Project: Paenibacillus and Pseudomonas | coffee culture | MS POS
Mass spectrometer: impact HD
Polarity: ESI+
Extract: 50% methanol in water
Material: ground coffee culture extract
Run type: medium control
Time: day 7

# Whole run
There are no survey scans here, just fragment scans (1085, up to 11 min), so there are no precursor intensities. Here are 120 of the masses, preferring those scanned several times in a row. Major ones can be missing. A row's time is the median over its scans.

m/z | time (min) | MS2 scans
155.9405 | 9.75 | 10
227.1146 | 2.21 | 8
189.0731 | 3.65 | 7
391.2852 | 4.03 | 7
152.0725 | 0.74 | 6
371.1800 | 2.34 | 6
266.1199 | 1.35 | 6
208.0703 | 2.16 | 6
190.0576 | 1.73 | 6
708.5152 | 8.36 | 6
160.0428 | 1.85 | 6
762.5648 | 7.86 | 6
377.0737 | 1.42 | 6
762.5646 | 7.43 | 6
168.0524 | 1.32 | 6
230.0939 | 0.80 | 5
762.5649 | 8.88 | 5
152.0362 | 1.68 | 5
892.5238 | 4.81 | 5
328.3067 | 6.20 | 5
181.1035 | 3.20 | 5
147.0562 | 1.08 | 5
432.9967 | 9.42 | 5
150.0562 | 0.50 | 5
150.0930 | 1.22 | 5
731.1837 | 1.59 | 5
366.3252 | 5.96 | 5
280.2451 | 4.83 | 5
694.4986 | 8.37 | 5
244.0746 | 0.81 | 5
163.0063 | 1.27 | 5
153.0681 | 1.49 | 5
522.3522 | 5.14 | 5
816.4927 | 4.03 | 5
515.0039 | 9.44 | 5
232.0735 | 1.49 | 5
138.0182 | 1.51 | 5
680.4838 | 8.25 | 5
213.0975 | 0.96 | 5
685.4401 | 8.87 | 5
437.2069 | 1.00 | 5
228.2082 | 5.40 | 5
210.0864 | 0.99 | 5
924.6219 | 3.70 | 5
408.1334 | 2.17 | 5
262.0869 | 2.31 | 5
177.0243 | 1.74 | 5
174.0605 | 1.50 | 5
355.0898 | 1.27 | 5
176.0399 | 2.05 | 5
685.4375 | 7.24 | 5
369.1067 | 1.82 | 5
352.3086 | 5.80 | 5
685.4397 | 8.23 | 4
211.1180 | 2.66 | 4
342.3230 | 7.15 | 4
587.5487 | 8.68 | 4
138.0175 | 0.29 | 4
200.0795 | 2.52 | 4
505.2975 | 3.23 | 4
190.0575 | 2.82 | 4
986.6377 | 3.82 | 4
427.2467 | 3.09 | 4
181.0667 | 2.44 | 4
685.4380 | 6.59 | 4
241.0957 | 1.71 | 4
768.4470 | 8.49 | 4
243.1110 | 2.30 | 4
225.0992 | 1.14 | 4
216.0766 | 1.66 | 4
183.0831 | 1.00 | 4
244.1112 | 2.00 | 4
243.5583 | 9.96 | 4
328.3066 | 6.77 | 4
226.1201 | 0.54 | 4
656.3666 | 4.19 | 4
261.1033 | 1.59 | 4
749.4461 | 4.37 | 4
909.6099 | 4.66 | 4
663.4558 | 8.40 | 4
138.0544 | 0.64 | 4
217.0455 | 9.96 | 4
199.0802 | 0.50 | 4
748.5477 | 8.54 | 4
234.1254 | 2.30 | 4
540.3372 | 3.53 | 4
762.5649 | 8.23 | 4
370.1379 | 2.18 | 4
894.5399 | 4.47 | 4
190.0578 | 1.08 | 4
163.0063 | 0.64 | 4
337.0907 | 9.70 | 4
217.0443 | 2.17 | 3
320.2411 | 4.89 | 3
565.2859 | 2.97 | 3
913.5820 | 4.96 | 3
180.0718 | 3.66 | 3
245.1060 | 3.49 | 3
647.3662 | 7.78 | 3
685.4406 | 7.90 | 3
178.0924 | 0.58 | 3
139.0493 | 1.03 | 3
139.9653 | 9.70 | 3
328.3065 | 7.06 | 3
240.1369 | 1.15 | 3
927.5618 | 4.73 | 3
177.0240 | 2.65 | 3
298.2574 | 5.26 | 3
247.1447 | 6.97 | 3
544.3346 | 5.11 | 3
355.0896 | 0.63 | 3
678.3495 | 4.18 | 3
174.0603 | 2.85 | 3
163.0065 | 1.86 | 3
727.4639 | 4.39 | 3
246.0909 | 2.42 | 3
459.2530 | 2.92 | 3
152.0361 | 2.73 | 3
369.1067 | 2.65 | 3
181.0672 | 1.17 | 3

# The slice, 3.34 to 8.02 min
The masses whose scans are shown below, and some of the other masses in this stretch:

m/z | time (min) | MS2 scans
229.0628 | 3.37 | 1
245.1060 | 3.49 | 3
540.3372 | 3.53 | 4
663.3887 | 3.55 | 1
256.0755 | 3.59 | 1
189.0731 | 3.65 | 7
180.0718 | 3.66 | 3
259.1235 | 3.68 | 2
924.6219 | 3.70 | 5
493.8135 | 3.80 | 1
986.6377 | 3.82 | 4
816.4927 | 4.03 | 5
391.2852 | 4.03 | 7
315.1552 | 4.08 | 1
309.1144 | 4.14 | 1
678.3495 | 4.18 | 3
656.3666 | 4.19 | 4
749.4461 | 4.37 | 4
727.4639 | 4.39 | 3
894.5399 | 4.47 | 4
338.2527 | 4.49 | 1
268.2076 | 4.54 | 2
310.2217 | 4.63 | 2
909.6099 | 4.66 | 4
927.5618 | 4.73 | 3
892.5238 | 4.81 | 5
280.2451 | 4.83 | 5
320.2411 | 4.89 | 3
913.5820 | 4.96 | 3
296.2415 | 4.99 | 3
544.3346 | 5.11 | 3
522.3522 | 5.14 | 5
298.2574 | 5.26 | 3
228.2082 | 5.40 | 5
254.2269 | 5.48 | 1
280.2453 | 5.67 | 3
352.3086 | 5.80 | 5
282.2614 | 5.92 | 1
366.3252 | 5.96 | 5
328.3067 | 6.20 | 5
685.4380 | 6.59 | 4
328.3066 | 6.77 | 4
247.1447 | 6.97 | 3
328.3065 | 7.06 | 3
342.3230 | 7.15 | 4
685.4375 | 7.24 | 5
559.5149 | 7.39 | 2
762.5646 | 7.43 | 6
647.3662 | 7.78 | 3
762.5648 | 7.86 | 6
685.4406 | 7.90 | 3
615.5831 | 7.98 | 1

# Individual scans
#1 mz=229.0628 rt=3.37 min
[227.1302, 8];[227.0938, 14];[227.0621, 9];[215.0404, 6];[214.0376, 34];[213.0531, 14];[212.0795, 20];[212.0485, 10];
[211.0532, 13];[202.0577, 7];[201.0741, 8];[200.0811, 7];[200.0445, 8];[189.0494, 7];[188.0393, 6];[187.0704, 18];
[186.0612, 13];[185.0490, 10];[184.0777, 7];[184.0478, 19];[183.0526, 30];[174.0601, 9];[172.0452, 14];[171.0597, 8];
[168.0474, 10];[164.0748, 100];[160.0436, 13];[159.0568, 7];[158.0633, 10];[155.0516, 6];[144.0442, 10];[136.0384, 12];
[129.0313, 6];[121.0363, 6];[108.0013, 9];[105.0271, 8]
Ion formula probably C12H9N2O3+. This scan alone may not settle the call. Much of the strong signal is not assigned to this ion.

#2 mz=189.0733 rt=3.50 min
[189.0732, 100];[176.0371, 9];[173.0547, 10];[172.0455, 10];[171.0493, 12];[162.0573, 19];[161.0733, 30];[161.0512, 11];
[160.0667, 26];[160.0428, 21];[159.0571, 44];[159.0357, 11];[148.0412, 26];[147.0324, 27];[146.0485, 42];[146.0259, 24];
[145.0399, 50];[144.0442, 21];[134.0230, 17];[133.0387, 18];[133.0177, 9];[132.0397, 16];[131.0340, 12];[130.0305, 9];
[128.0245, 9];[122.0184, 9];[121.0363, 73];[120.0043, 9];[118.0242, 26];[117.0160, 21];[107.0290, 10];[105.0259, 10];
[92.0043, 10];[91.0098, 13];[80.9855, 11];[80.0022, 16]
Losses from the precursor: NH3 to 172.0455. Small ions: 173.0547 C6H9N2O4+.

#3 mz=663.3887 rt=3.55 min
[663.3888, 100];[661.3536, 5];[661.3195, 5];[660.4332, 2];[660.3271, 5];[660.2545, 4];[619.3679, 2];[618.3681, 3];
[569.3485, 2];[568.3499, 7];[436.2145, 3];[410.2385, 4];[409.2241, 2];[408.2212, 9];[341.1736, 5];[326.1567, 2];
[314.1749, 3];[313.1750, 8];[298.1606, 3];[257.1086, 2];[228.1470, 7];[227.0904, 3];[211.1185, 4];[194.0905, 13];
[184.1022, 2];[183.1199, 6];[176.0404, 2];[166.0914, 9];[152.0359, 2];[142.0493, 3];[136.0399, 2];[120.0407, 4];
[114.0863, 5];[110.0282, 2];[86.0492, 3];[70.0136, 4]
Losses from the precursor: CH3NO to 618.3681. Small ions: 142.0493 C6H8NO3+.

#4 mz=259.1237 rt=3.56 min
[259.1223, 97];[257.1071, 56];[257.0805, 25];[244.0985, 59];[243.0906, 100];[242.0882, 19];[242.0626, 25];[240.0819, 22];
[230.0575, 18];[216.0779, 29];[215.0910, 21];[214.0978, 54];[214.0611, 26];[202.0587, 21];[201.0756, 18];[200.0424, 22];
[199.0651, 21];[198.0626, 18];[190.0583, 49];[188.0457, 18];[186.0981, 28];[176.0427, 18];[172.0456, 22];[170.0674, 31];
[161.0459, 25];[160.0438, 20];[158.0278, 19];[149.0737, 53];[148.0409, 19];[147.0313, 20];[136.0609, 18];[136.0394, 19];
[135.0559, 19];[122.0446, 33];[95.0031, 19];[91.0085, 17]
Ion formula probably C18H15N2+. Much of the strong signal is not assigned to this ion.

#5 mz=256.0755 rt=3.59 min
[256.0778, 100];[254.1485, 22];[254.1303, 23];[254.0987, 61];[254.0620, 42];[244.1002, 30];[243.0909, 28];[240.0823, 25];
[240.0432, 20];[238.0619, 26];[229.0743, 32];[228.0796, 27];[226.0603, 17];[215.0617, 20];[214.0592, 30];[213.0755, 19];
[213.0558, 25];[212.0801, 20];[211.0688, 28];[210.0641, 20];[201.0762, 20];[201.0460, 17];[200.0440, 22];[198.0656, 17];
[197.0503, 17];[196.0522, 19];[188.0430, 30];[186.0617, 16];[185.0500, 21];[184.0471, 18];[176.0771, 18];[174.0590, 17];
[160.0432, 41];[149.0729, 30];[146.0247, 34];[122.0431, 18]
Losses from the precursor: CO to 228.0796, C2H4O2 to 196.0522.

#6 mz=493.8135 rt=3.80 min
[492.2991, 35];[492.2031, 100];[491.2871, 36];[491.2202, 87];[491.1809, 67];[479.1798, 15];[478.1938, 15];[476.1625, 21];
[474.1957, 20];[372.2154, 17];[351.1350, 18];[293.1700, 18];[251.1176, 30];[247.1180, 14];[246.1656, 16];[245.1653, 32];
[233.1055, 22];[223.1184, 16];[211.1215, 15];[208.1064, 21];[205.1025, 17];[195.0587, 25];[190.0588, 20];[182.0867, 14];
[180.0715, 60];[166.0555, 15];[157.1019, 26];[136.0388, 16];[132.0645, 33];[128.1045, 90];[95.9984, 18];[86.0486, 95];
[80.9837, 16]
Small ions: 157.1019 C12H13+, 132.0645 C5H10NO3+.

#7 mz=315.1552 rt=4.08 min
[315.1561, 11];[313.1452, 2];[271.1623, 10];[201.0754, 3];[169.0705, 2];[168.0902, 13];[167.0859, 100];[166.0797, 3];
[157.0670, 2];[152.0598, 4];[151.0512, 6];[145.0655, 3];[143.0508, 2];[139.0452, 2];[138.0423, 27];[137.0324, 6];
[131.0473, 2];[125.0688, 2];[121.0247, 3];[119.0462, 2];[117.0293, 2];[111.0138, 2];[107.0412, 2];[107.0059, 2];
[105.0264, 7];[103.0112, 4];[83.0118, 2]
Tentative formulas, best first: C14H23N2O6+ 0.15.

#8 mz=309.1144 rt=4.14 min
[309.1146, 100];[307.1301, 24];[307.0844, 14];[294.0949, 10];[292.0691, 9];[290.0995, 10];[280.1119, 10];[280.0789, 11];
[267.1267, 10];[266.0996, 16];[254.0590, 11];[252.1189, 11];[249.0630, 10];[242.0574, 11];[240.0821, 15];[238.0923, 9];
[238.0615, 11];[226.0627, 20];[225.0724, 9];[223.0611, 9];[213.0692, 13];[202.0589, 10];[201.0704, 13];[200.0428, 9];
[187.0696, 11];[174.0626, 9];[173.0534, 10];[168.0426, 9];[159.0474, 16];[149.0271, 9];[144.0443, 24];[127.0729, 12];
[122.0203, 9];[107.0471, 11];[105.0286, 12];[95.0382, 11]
Ion formula probably C19H17O4+. This scan alone may not settle the call.

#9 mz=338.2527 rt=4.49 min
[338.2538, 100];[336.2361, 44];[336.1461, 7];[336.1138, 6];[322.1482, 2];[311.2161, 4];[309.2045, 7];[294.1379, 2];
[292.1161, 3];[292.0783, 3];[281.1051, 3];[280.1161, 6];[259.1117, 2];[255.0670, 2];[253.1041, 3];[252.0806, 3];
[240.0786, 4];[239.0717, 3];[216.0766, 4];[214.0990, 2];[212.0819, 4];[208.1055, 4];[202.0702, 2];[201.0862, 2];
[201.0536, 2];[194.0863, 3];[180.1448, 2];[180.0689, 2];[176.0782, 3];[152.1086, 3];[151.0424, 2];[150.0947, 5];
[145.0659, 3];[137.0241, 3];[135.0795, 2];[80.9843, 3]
Ion formula probably C20H36NOS+.

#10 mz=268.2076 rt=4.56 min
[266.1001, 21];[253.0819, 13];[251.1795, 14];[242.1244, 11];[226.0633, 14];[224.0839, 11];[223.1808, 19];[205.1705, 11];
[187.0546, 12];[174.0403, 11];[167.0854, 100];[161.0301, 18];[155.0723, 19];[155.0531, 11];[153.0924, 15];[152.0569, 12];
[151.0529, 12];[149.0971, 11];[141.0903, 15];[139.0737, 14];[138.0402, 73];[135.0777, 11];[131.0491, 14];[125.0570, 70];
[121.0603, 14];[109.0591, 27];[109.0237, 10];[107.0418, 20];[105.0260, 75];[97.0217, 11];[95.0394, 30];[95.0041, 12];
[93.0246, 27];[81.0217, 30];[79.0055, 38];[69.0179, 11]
Losses from the precursor: NH3 to 251.1795.

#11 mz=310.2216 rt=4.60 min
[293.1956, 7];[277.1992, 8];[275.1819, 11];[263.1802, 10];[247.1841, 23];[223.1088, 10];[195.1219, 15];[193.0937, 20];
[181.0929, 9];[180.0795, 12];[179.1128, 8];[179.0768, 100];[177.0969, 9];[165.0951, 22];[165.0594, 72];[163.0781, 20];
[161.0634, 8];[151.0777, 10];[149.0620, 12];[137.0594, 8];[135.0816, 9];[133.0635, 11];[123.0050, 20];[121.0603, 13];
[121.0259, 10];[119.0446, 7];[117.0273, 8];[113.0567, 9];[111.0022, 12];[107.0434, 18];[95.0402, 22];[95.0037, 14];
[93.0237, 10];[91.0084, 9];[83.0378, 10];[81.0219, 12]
Losses from the precursor: H2O + NH3 to 275.1819. Small ions: 135.0816 C9H11O+.

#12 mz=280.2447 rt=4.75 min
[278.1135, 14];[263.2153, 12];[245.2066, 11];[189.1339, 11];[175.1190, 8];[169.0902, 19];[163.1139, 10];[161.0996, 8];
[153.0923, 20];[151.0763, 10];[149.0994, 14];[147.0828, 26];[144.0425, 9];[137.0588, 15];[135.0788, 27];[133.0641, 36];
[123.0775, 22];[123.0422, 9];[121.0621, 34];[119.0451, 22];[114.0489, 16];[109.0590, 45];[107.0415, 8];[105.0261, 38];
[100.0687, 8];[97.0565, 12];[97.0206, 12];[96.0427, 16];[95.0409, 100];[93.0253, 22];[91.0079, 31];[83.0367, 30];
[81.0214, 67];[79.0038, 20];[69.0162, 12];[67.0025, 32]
Losses from the precursor: H2O + NH3 to 245.2066.

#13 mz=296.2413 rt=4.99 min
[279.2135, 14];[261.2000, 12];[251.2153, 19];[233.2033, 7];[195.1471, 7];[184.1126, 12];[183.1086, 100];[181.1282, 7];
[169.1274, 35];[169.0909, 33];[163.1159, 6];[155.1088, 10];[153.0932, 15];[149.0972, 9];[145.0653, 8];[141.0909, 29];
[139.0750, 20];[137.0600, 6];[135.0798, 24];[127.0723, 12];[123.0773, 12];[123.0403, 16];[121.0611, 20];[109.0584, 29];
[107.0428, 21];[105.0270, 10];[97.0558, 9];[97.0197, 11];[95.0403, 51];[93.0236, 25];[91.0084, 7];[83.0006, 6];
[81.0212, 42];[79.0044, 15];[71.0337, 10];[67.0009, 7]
Losses from the precursor: NH3 to 279.2135.

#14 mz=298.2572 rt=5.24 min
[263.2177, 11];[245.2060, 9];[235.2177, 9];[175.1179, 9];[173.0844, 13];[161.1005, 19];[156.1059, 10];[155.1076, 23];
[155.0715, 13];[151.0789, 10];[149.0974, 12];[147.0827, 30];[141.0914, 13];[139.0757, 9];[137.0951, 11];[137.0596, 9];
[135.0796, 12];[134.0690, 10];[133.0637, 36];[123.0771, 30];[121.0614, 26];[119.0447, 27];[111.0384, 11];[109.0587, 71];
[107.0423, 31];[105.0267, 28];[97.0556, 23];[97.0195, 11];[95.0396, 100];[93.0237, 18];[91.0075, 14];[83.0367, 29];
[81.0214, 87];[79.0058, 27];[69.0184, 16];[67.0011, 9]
Losses from the precursor: H2O + NH3 to 263.2177.

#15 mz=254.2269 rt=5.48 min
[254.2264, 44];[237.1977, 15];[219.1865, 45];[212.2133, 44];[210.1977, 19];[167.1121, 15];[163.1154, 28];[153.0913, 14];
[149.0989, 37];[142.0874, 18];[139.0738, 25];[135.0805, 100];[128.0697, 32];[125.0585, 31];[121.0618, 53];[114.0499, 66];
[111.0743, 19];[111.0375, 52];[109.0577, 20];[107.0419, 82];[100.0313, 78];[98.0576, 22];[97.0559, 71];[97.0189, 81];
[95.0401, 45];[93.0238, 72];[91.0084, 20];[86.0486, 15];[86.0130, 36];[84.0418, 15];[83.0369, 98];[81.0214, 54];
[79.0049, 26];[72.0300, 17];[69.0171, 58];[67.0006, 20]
Unknown.

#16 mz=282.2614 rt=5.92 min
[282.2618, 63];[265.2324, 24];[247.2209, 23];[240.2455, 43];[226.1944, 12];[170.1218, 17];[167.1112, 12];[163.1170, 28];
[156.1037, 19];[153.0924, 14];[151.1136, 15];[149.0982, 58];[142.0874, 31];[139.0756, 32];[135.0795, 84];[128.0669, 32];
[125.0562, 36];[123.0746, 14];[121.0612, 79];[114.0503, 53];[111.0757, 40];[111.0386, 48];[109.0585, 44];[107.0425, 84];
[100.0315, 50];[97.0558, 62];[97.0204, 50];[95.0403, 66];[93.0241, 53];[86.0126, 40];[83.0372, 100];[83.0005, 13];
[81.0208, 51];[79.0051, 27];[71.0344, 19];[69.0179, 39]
Unknown.

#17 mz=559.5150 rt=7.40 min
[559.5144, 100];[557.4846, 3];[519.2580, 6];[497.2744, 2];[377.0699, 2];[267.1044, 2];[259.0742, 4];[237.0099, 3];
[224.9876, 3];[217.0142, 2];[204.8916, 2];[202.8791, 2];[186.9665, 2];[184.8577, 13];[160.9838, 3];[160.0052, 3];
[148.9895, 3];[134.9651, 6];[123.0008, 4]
Reads as inorganic or metal-containing ion. This scan alone may not settle the call.

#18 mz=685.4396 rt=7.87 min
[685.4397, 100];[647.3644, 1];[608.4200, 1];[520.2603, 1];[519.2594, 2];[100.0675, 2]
Ion formula probably C42H63NaO4P+. This ion alone may not settle the call.

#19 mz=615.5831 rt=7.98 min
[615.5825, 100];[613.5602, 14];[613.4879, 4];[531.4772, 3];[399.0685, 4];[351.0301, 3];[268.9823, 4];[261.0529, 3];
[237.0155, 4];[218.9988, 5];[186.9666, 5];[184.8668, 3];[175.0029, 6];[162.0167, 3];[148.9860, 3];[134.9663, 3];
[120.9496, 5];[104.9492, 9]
Reads as inorganic or metal-containing ion. This scan alone may not settle the call.

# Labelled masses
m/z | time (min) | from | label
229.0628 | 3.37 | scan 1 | tentatively C12H9N2O3+ (the spectrum may be mixed)
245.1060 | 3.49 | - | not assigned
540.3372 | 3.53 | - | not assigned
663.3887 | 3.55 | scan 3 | not assigned
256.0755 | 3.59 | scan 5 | not assigned
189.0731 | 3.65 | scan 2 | not assigned
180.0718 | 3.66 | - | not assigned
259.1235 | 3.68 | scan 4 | tentatively C18H15N2+ (the spectrum may be mixed)
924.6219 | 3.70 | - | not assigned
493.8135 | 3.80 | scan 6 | not assigned
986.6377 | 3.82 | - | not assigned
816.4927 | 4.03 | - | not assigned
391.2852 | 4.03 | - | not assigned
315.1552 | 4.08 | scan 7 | not assigned
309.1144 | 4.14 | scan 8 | tentatively C19H17O4+
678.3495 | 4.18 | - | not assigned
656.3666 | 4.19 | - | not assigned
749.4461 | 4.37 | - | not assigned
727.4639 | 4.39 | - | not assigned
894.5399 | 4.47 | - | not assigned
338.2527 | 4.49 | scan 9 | tentatively C20H36NOS+
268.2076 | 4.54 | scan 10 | not assigned
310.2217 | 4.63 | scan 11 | not assigned
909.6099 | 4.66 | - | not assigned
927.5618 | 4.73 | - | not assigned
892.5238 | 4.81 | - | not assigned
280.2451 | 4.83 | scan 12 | not assigned
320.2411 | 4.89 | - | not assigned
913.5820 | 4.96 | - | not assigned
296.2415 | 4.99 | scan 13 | not assigned
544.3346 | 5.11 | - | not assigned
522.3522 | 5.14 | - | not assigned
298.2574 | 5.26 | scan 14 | not assigned
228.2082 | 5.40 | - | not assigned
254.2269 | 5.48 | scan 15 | not assigned
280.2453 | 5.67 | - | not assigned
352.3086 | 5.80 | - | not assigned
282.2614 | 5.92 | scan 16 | not assigned
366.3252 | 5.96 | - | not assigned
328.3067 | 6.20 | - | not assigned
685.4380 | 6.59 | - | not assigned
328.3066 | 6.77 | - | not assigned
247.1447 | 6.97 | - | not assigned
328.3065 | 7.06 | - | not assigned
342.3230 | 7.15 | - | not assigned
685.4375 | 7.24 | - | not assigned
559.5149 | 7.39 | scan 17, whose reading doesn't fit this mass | not assigned
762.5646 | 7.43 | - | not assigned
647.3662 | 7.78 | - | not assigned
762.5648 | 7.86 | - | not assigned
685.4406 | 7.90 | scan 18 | tentatively C42H63NaO4P+
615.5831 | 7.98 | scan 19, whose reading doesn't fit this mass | not assigned